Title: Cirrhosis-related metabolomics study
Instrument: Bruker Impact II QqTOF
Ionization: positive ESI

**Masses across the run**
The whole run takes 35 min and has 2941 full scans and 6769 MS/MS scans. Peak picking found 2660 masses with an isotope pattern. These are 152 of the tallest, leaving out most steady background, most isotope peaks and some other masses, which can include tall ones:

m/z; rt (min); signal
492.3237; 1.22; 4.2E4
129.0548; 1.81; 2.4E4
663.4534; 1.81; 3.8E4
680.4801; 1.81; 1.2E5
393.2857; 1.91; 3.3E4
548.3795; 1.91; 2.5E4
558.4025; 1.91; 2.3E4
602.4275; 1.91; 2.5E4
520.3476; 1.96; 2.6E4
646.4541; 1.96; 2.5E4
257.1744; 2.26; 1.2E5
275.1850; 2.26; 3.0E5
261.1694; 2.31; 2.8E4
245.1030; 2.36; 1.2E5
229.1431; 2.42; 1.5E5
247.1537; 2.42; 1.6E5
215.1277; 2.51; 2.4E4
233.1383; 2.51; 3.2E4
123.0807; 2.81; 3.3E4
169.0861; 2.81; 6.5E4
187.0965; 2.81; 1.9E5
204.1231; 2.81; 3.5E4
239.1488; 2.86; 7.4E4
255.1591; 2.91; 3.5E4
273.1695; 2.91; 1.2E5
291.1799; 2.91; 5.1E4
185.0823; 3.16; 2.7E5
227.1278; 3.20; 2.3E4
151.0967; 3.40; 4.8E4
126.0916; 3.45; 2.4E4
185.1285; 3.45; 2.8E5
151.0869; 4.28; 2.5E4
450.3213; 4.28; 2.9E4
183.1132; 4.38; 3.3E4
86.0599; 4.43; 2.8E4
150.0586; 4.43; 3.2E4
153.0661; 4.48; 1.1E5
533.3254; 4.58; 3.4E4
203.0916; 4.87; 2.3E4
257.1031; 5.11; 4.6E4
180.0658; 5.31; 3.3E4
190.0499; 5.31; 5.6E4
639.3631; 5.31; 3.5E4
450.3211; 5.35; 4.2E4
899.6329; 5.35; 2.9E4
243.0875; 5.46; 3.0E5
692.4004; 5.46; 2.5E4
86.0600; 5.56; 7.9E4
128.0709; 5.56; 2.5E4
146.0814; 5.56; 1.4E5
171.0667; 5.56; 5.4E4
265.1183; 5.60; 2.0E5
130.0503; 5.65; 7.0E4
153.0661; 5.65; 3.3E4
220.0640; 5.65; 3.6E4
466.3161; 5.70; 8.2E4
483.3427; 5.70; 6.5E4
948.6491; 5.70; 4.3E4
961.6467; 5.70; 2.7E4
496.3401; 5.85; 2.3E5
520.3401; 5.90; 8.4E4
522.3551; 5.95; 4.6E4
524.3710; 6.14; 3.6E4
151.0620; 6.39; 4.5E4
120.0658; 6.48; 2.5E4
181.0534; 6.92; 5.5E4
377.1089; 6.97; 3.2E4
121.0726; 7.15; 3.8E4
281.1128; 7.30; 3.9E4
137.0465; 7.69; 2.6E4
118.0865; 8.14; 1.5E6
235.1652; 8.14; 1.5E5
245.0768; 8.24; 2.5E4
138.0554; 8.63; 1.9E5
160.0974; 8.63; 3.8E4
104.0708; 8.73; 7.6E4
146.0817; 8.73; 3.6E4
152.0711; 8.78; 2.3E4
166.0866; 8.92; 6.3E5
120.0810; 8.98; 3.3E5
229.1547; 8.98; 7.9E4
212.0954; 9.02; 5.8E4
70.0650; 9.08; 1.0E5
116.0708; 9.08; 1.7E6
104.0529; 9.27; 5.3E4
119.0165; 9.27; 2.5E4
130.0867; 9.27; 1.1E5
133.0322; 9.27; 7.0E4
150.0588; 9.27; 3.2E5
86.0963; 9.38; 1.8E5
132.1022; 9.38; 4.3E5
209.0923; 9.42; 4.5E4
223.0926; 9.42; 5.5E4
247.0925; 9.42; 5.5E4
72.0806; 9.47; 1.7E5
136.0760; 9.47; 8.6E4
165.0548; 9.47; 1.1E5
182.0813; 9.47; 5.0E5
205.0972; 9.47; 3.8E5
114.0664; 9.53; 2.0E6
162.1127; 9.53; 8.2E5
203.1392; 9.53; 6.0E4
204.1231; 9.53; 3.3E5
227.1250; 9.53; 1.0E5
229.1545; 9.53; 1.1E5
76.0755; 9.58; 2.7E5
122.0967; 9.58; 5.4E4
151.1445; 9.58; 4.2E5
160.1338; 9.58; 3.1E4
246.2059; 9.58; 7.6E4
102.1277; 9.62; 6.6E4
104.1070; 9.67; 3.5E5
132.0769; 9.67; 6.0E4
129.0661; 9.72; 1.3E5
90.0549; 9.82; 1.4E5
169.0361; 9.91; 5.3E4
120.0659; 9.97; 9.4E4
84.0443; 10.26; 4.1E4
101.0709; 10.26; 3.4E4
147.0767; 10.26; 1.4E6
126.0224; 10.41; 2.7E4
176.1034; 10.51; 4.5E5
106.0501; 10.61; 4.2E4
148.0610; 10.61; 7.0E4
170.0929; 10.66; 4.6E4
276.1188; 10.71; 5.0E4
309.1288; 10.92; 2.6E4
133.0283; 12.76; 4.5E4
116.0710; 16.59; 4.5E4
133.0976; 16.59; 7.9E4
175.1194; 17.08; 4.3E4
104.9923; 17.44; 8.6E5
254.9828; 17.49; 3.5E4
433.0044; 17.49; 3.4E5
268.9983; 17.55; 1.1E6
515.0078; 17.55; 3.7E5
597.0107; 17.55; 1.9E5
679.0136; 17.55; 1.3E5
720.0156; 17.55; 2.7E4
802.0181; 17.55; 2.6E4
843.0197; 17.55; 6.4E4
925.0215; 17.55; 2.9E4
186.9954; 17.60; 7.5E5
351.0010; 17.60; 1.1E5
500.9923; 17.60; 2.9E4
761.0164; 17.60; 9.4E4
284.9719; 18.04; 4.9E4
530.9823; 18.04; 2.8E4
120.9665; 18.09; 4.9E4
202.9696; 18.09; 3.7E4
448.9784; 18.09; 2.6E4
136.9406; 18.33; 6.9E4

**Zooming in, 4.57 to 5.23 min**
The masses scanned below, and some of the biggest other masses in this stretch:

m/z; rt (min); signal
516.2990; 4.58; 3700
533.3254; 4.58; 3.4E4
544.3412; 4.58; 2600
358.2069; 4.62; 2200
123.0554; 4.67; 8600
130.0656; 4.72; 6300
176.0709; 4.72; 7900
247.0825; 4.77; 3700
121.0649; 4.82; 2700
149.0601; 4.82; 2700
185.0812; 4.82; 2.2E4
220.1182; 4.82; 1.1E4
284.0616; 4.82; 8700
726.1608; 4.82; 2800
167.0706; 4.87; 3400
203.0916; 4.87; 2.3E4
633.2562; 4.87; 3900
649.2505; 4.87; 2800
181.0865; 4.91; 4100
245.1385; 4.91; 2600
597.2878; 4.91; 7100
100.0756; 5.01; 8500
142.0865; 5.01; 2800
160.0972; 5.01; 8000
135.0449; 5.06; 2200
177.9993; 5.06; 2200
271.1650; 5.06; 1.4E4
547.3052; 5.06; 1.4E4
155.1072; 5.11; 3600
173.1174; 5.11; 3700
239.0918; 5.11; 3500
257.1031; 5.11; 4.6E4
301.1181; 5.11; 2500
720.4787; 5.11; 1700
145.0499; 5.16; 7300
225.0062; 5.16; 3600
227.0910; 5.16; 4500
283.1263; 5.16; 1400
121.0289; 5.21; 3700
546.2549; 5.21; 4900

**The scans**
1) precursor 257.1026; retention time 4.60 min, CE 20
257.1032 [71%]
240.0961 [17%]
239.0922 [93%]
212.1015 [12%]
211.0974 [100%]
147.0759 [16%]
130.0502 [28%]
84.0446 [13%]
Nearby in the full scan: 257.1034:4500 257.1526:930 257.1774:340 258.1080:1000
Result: Ion C13H13N4O2+, likely [M+H]+ of C13H12N4O2; structure open. Estimated probability 0.94.
Annotated peaks:
- m/z 257.1032 precursor
- m/z 239.0922 C13H11N4O+ loss of H2O
- m/z 211.0974 C12H11N4+ loss of CH2O2
- m/z 84.0446 C4H6NO+ loss of C9H7N3O

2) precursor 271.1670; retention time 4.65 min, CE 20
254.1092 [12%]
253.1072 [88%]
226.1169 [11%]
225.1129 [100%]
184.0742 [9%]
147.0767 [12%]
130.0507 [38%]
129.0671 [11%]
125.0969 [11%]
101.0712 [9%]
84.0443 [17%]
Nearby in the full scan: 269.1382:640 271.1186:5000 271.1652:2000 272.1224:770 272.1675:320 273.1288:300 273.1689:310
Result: Ion C13H23N2O4+, likely [M+H]+ of C13H22N2O4; structure open. This scan alone may not settle the call. Estimated probability 0.74. The spectrum may be mixed.
Annotated peaks:
- m/z 225.1129 C12H17O4+ loss of CH6N2
- m/z 147.0767 C5H11N2O3+ loss of C8H12O
- m/z 130.0507 C5H8NO3+ loss of C8H15NO
- m/z 129.0671 C5H9N2O2+ loss of C8H14O2
- m/z 125.0969 C8H13O+ loss of C5H10N2O3
- m/z 101.0712 C4H9N2O+ loss of C9H14O3
- m/z 84.0443 C4H6NO+ loss of C9H17NO3

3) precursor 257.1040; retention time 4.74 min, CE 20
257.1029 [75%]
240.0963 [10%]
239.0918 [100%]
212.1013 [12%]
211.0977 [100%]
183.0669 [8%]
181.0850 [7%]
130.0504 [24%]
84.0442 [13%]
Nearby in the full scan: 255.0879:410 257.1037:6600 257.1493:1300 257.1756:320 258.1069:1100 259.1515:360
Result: Ion C13H13N4O2+, likely [M+H]+ of C13H12N4O2; structure open. Estimated probability 0.94.
Annotated peaks:
- m/z 257.1029 precursor
- m/z 239.0918 C13H11N4O+ loss of H2O
- m/z 211.0977 C12H11N4+ loss of CH2O2
- m/z 183.0669 C10H7N4+ loss of C3H6O2
- m/z 84.0442 C4H6NO+ loss of C9H7N3O

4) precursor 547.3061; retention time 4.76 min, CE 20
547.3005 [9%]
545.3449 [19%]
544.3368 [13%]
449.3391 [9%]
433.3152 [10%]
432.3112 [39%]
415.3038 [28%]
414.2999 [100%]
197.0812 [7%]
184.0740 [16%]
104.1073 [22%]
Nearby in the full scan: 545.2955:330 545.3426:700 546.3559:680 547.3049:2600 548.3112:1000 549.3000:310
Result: Ion C26H47N2O8S+, likely [M+NH4]+ of C26H43NO8S; structure open. Estimated probability 0.79.
Candidates for C26H43NO8S [M+NH4]+, with the chance of each:
- 0.06 CC(CCC(=O)NCC(=O)O)C1CCC2C3C(O)CC4CC(OS(=O)(=O)O)CCC4(C)C3CCC12C
- 0.05 glycochenodeoxycholic acid 7-sulfate, CC(CCC(=O)NCC(=O)O)C1CCC2C3C(OS(=O)(=O)O)CC4CC(O)CCC4(C)C3CCC12C
- 0.04 glycodeoxycholic acid 3-sulfate, CC(CCC(=O)NCC(=O)O)C1CCC2C3CCC4CC(OS(=O)(=O)O)CCC4(C)C3CC(O)C12C
- 0.85 not listed
Annotated peaks:
- m/z 547.3005 precursor
- m/z 449.3391 C26H45N2O4+ loss of H2O4S
- m/z 432.3112 C23H46NO4S+ loss of C3HNO4
- m/z 197.0812 C10H13O4+
- m/z 104.1073 C5H14NO+

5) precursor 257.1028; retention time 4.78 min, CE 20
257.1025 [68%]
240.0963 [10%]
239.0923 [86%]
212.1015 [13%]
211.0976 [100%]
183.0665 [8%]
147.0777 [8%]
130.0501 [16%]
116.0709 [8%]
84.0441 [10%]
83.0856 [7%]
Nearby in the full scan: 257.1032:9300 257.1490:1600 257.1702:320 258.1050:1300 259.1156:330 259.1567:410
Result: Ion C13H13N4O2+, likely [M+H]+ of C13H12N4O2; structure open. Estimated probability 0.94.
Annotated peaks:
- m/z 257.1025 precursor
- m/z 239.0923 C13H11N4O+ loss of H2O
- m/z 211.0976 C12H11N4+ loss of CH2O2
- m/z 183.0665 C10H7N4+ loss of C3H6O2
- m/z 84.0441 C4H6NO+ loss of C9H7N3O

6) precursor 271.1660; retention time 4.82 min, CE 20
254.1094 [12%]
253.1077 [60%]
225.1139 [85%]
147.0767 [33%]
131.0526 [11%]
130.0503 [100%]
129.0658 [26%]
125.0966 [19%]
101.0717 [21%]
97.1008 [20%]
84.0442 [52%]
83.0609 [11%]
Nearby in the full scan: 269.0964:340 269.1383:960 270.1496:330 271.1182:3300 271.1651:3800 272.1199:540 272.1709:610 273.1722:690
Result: Ion C13H23N2O4+, likely [M+H]+ of C13H22N2O4; structure open. Estimated probability 0.88. Likely class: Carboxylic acids and derivatives.
Annotated peaks:
- m/z 225.1139 C12H17O4+ loss of CH6N2
- m/z 147.0767 C5H11N2O3+ loss of C8H12O
- m/z 130.0503 C5H8NO3+ loss of C8H15NO
- m/z 129.0658 C5H9N2O2+ loss of C8H14O2
- m/z 125.0966 C8H13O+ loss of C5H10N2O3
- m/z 101.0717 C4H9N2O+ loss of C9H14O3
- m/z 97.1008 C7H13+ loss of C6H10N2O4
- m/z 84.0442 C4H6NO+ loss of C9H17NO3
- m/z 83.0609 C4H7N2+ loss of C9H16O4

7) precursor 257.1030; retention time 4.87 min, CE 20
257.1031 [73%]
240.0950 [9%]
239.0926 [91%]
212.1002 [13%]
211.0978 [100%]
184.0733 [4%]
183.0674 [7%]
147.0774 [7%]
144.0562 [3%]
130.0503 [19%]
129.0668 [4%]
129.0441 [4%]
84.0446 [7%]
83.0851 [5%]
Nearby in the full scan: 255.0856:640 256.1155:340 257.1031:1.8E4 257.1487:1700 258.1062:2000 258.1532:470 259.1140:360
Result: Ion C13H13N4O2+, likely [M+H]+ of C13H12N4O2; structure open. This scan alone may not settle the call. Estimated probability 0.88.
Annotated peaks:
- m/z 257.1031 precursor
- m/z 239.0926 C13H11N4O+ loss of H2O
- m/z 211.0978 C12H11N4+ loss of CH2O2
- m/z 183.0674 C10H7N4+ loss of C3H6O2
- m/z 129.0441 C8H5N2+ loss of C5H8N2O2
- m/z 84.0446 C4H6NO+ loss of C9H7N3O

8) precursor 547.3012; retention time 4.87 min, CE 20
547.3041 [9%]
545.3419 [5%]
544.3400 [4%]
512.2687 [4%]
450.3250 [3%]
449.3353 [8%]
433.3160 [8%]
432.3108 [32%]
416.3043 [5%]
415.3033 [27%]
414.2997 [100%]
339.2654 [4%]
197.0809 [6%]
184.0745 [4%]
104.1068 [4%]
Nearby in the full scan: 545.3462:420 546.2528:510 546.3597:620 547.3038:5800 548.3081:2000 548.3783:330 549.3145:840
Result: Ion C26H47N2O8S+, likely [M+NH4]+ of C26H43NO8S; structure open. Estimated probability 0.80. Likely class: Steroids and steroid derivatives.
Candidates for C26H43NO8S [M+NH4]+, with the chance of each:
- 0.06 CC(CCC(=O)NCC(=O)O)C1CCC2C3C(O)CC4CC(OS(=O)(=O)O)CCC4(C)C3CCC12C
- 0.05 glycochenodeoxycholic acid 7-sulfate, CC(CCC(=O)NCC(=O)O)C1CCC2C3C(OS(=O)(=O)O)CC4CC(O)CCC4(C)C3CCC12C
- 0.04 glycodeoxycholic acid 3-sulfate, CC(CCC(=O)NCC(=O)O)C1CCC2C3CCC4CC(OS(=O)(=O)O)CCC4(C)C3CC(O)C12C
- 0.85 not listed
Annotated peaks:
- m/z 547.3041 precursor
- m/z 449.3353 C26H45N2O4+ loss of H2O4S
- m/z 197.0809 C10H13O4+

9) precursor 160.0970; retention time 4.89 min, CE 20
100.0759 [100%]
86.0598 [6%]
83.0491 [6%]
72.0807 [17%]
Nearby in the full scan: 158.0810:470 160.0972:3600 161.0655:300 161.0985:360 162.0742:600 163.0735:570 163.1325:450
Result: Ion C7H14NO3+, likely [M+H]+ of C7H13NO3; structure open. Estimated probability 0.98.
Annotated peaks:
- m/z 100.0759 C5H10NO+ loss of C2H4O2
- m/z 86.0598 C4H8NO+ loss of C3H6O2
- m/z 83.0491 C5H7O+ loss of C2H7NO2
- m/z 72.0807 C4H10N+ loss of C3H4O3

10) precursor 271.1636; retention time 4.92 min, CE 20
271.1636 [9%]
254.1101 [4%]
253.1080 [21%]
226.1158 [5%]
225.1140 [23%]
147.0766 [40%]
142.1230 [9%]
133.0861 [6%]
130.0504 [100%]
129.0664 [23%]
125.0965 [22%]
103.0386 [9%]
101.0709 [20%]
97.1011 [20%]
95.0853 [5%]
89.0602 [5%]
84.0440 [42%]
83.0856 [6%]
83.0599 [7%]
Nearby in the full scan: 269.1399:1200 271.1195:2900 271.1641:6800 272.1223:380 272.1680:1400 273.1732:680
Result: Ion C13H23N2O4+, likely [M+H]+ of C13H22N2O4; structure open. Estimated probability 0.90. Likely class: Carboxylic acids and derivatives.
Annotated peaks:
- m/z 271.1636 precursor
- m/z 225.1140 C12H17O4+ loss of CH6N2
- m/z 147.0766 C5H11N2O3+ loss of C8H12O
- m/z 142.1230 C8H16NO+ loss of C5H7NO3
- m/z 133.0861 C6H13O3+ loss of C7H10N2O
- m/z 130.0504 C5H8NO3+ loss of C8H15NO
- m/z 129.0664 C5H9N2O2+ loss of C8H14O2
- m/z 125.0965 C8H13O+ loss of C5H10N2O3
- m/z 103.0386 C4H7O3+ loss of C9H16N2O
- m/z 101.0709 C4H9N2O+ loss of C9H14O3
- m/z 97.1011 C7H13+ loss of C6H10N2O4
- m/z 95.0853 C7H11+ loss of C6H12N2O4
- m/z 89.0602 C4H9O2+ loss of C9H14N2O2
- m/z 84.0440 C4H6NO+ loss of C9H17NO3
- m/z 83.0856 C6H11+ loss of C7H12N2O4
- m/z 83.0599 C4H7N2+ loss of C9H16O4

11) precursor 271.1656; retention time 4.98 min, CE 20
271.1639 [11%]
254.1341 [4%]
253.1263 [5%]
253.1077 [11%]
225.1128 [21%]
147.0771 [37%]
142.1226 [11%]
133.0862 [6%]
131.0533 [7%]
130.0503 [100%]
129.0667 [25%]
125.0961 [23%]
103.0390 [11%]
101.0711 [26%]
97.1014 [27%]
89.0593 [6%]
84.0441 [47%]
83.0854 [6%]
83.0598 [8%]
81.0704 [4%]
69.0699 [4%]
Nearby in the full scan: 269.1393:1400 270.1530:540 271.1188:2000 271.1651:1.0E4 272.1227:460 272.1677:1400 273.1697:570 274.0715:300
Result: Ion formula C13H23N2O4+; adduct and structure open. Estimated probability 1.00.
Annotated peaks:
- m/z 271.1639 precursor
- m/z 225.1128 C12H17O4+ loss of CH6N2
- m/z 147.0771 C5H11N2O3+ loss of C8H12O
- m/z 142.1226 C8H16NO+ loss of C5H7NO3
- m/z 133.0862 C6H13O3+ loss of C7H10N2O
- m/z 130.0503 C5H8NO3+ loss of C8H15NO
- m/z 129.0667 C5H9N2O2+ loss of C8H14O2
- m/z 125.0961 C8H13O+ loss of C5H10N2O3
- m/z 103.0390 C4H7O3+ loss of C9H16N2O
- m/z 101.0711 C4H9N2O+ loss of C9H14O3
- m/z 97.1014 C7H13+ loss of C6H10N2O4
- m/z 89.0593 C4H9O2+ loss of C9H14N2O2
- m/z 84.0441 C4H6NO+ loss of C9H17NO3
- m/z 83.0854 C6H11+ loss of C7H12N2O4
- m/z 83.0598 C4H7N2+ loss of C9H16O4
- m/z 81.0704 C6H9+ loss of C7H14N2O4

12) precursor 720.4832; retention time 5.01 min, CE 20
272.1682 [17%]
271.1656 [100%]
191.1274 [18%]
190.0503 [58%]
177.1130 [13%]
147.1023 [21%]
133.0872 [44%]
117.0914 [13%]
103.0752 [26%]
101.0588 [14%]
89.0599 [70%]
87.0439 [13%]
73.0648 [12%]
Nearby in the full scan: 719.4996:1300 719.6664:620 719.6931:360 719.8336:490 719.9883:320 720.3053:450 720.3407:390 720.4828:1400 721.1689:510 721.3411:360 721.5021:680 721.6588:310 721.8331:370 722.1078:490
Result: Small ions: 89.0599 C4H9O2+, 87.0439 C4H7O2+. Commonly read as 89.0599 (polyethylene glycol unit), though other structures fit. Tentative formulas, best first: C37H71NO10P+ 0.22. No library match. The spectrum may be mixed.

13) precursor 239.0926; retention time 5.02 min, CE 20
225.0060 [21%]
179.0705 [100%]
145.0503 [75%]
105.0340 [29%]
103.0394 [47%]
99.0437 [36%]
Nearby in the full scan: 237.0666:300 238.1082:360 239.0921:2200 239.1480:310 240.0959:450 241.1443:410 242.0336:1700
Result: This mass peaks at the same time as that of scan 1, which has this ion among its fragments, so it may be a piece broken off in the ion source. From this scan alone: Losses from the precursor: C2H4O2 to 179.0705. Tentative formulas, best first: C12H15O5+ 0.74. If right, neutral C12H14O5, [M+H]+. Assuming C12H15O5+: fragment formulas: 179.0705 C10H11O3+, 145.0503 C6H9O4+, 105.0340 C7H5O+, 103.0394 C4H7O3+, 99.0437 C5H7O2+. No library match.

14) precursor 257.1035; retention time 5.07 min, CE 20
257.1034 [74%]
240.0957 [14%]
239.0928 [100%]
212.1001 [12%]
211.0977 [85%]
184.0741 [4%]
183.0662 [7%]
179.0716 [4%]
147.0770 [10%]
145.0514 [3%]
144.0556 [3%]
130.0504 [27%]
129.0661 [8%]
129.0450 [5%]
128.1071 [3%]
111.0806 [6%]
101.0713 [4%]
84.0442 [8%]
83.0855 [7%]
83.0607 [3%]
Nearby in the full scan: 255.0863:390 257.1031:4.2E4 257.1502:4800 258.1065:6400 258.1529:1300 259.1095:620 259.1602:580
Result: Losses from the precursor: H2O to 239.0928, CH2O2 to 211.0977. Tentative formulas, best first: C13H13N4O2+ 0.79. If right, neutral C13H12N4O2, [M+H]+. Assuming C13H13N4O2+: fragments: 239.0928 C13H11N4O+, 211.0977 C12H11N4+, 183.0662 C10H7N4+, 129.0661 C5H9N2O2+, 129.0450 C8H5N2+, 84.0442 C4H6NO+. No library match.

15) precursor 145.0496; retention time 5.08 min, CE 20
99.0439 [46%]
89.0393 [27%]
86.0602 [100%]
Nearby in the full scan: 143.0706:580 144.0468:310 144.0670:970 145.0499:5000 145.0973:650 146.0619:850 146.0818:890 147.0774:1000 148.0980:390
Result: Ion formula C6H9O4+; adduct and structure open. Some main peaks are unassigned, so the spectrum may be mixed.

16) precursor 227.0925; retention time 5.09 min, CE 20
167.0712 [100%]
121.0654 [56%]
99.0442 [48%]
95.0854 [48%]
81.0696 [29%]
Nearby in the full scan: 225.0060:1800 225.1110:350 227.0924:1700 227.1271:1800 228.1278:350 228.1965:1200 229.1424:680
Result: Ion formula probably C11H15O5+. This spectrum alone may not be enough to confirm it. Estimated probability 0.62. The spectrum may be mixed.
Annotated peaks:
- m/z 167.0712 C9H11O3+ loss of C2H4O2
- m/z 121.0654 C8H9O+ loss of C3H6O4
- m/z 99.0442 C5H7O2+ loss of C6H8O3
- m/z 95.0854 C7H11+ loss of C4H4O5
- m/z 81.0696 C6H9+ loss of C5H6O5

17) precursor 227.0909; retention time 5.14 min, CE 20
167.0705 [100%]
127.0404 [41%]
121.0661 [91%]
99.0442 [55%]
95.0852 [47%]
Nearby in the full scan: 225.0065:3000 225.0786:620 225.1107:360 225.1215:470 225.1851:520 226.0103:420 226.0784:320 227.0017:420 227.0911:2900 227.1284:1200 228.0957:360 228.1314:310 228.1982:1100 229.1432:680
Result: Ion formula probably C11H15O5+. This spectrum alone may not be enough to confirm it. Estimated probability 0.82.
Annotated peaks:
- m/z 167.0705 C9H11O3+ loss of C2H4O2
- m/z 127.0404 C6H7O3+ loss of C5H8O2
- m/z 121.0661 C8H9O+ loss of C3H6O4
- m/z 99.0442 C5H7O2+ loss of C6H8O3
- m/z 95.0852 C7H11+ loss of C4H4O5

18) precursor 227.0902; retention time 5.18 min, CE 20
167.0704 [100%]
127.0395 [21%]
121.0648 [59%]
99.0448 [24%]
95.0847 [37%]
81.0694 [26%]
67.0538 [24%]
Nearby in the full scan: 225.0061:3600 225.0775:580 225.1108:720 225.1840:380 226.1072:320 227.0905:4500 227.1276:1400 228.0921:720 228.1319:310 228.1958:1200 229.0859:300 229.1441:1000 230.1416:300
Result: Losses from the precursor: C2H4O2 to 167.0704. Tentative formulas, best first: C11H15O5+ 0.80. If right, neutral C11H14O5, [M+H]+. Assuming C11H15O5+: peaks explained: 167.0704 C9H11O3+, 127.0395 C6H7O3+, 121.0648 C8H9O+, 99.0448 C5H7O2+, 95.0847 C7H11+, 81.0694 C6H9+, 67.0538 C5H7+. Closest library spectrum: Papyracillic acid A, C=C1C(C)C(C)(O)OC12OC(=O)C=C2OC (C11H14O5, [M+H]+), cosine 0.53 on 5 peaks; too weak to name it.

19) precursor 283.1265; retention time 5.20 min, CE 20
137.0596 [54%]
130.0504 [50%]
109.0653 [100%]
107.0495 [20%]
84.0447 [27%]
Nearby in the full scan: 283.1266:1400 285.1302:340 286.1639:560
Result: Tentative formulas, best first: C13H19N2O5+ 0.10. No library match.

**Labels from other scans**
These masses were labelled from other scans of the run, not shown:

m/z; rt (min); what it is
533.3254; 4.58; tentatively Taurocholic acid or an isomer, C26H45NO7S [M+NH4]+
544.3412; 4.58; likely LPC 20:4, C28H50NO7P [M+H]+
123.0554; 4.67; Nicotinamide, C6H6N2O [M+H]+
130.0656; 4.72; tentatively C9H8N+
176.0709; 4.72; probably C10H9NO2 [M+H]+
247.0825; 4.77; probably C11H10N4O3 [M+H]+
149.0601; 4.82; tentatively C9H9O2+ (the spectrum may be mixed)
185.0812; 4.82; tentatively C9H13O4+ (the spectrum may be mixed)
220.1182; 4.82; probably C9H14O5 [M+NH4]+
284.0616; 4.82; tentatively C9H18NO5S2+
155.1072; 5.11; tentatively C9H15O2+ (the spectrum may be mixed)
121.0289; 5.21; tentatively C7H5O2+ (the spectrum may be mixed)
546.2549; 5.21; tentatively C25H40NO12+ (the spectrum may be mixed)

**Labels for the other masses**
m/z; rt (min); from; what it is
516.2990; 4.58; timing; probably [M+H]+ of the molecule that gives 533.3254 (tentatively Taurocholic acid or an isomer)
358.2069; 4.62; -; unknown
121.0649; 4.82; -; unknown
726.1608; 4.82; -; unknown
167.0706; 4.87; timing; probably [M+H-2H2O]+ of the molecule that gives 220.1182 (C9H14O5)
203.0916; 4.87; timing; probably [M+H]+ of the molecule that gives 220.1182 (C9H14O5)
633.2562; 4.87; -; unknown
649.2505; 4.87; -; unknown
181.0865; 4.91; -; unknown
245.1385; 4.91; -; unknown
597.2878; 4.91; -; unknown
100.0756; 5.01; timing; probably an in-source fragment of the molecule that gives 160.0972 (C7H13NO3)
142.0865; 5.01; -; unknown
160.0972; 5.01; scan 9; probably C7H13NO3 [M+H]+
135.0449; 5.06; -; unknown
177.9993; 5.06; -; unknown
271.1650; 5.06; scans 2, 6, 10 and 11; probably C13H22N2O4 [M+H]+ (the spectrum may be mixed)
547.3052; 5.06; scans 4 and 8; probably C26H43NO8S [M+NH4]+
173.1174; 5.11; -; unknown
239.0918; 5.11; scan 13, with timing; probably an in-source fragment of the molecule that gives 257.1031 (C13H12N4O2)
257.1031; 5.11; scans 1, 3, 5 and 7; probably C13H12N4O2 [M+H]+
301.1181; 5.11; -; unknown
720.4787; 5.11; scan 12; unknown
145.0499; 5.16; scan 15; probably C6H9O4+ (the spectrum may be mixed)
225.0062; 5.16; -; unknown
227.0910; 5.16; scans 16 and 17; tentatively C11H15O5+ (the spectrum may be mixed)
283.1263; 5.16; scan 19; unknown

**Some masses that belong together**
- At 4.58 min, 2 masses probably come from one molecule, tentatively Taurocholic acid or an isomer (C26H45NO7S): 533.3254 [M+NH4]+ and 516.2990 [M+H]+.
- At 4.82 min, 3 masses probably come from one molecule, C9H14O5: 220.1182 [M+NH4]+, 203.0916 [M+H]+ and 167.0706 [M+H-2H2O]+.
- At 5.01 min, 2 masses probably come from one molecule, C7H13NO3: 160.0972 [M+H]+ and 100.0756 fragment.
- At 5.11 min, 2 masses probably come from one molecule, C13H12N4O2: 257.1031 [M+H]+ and 239.0918 fragment.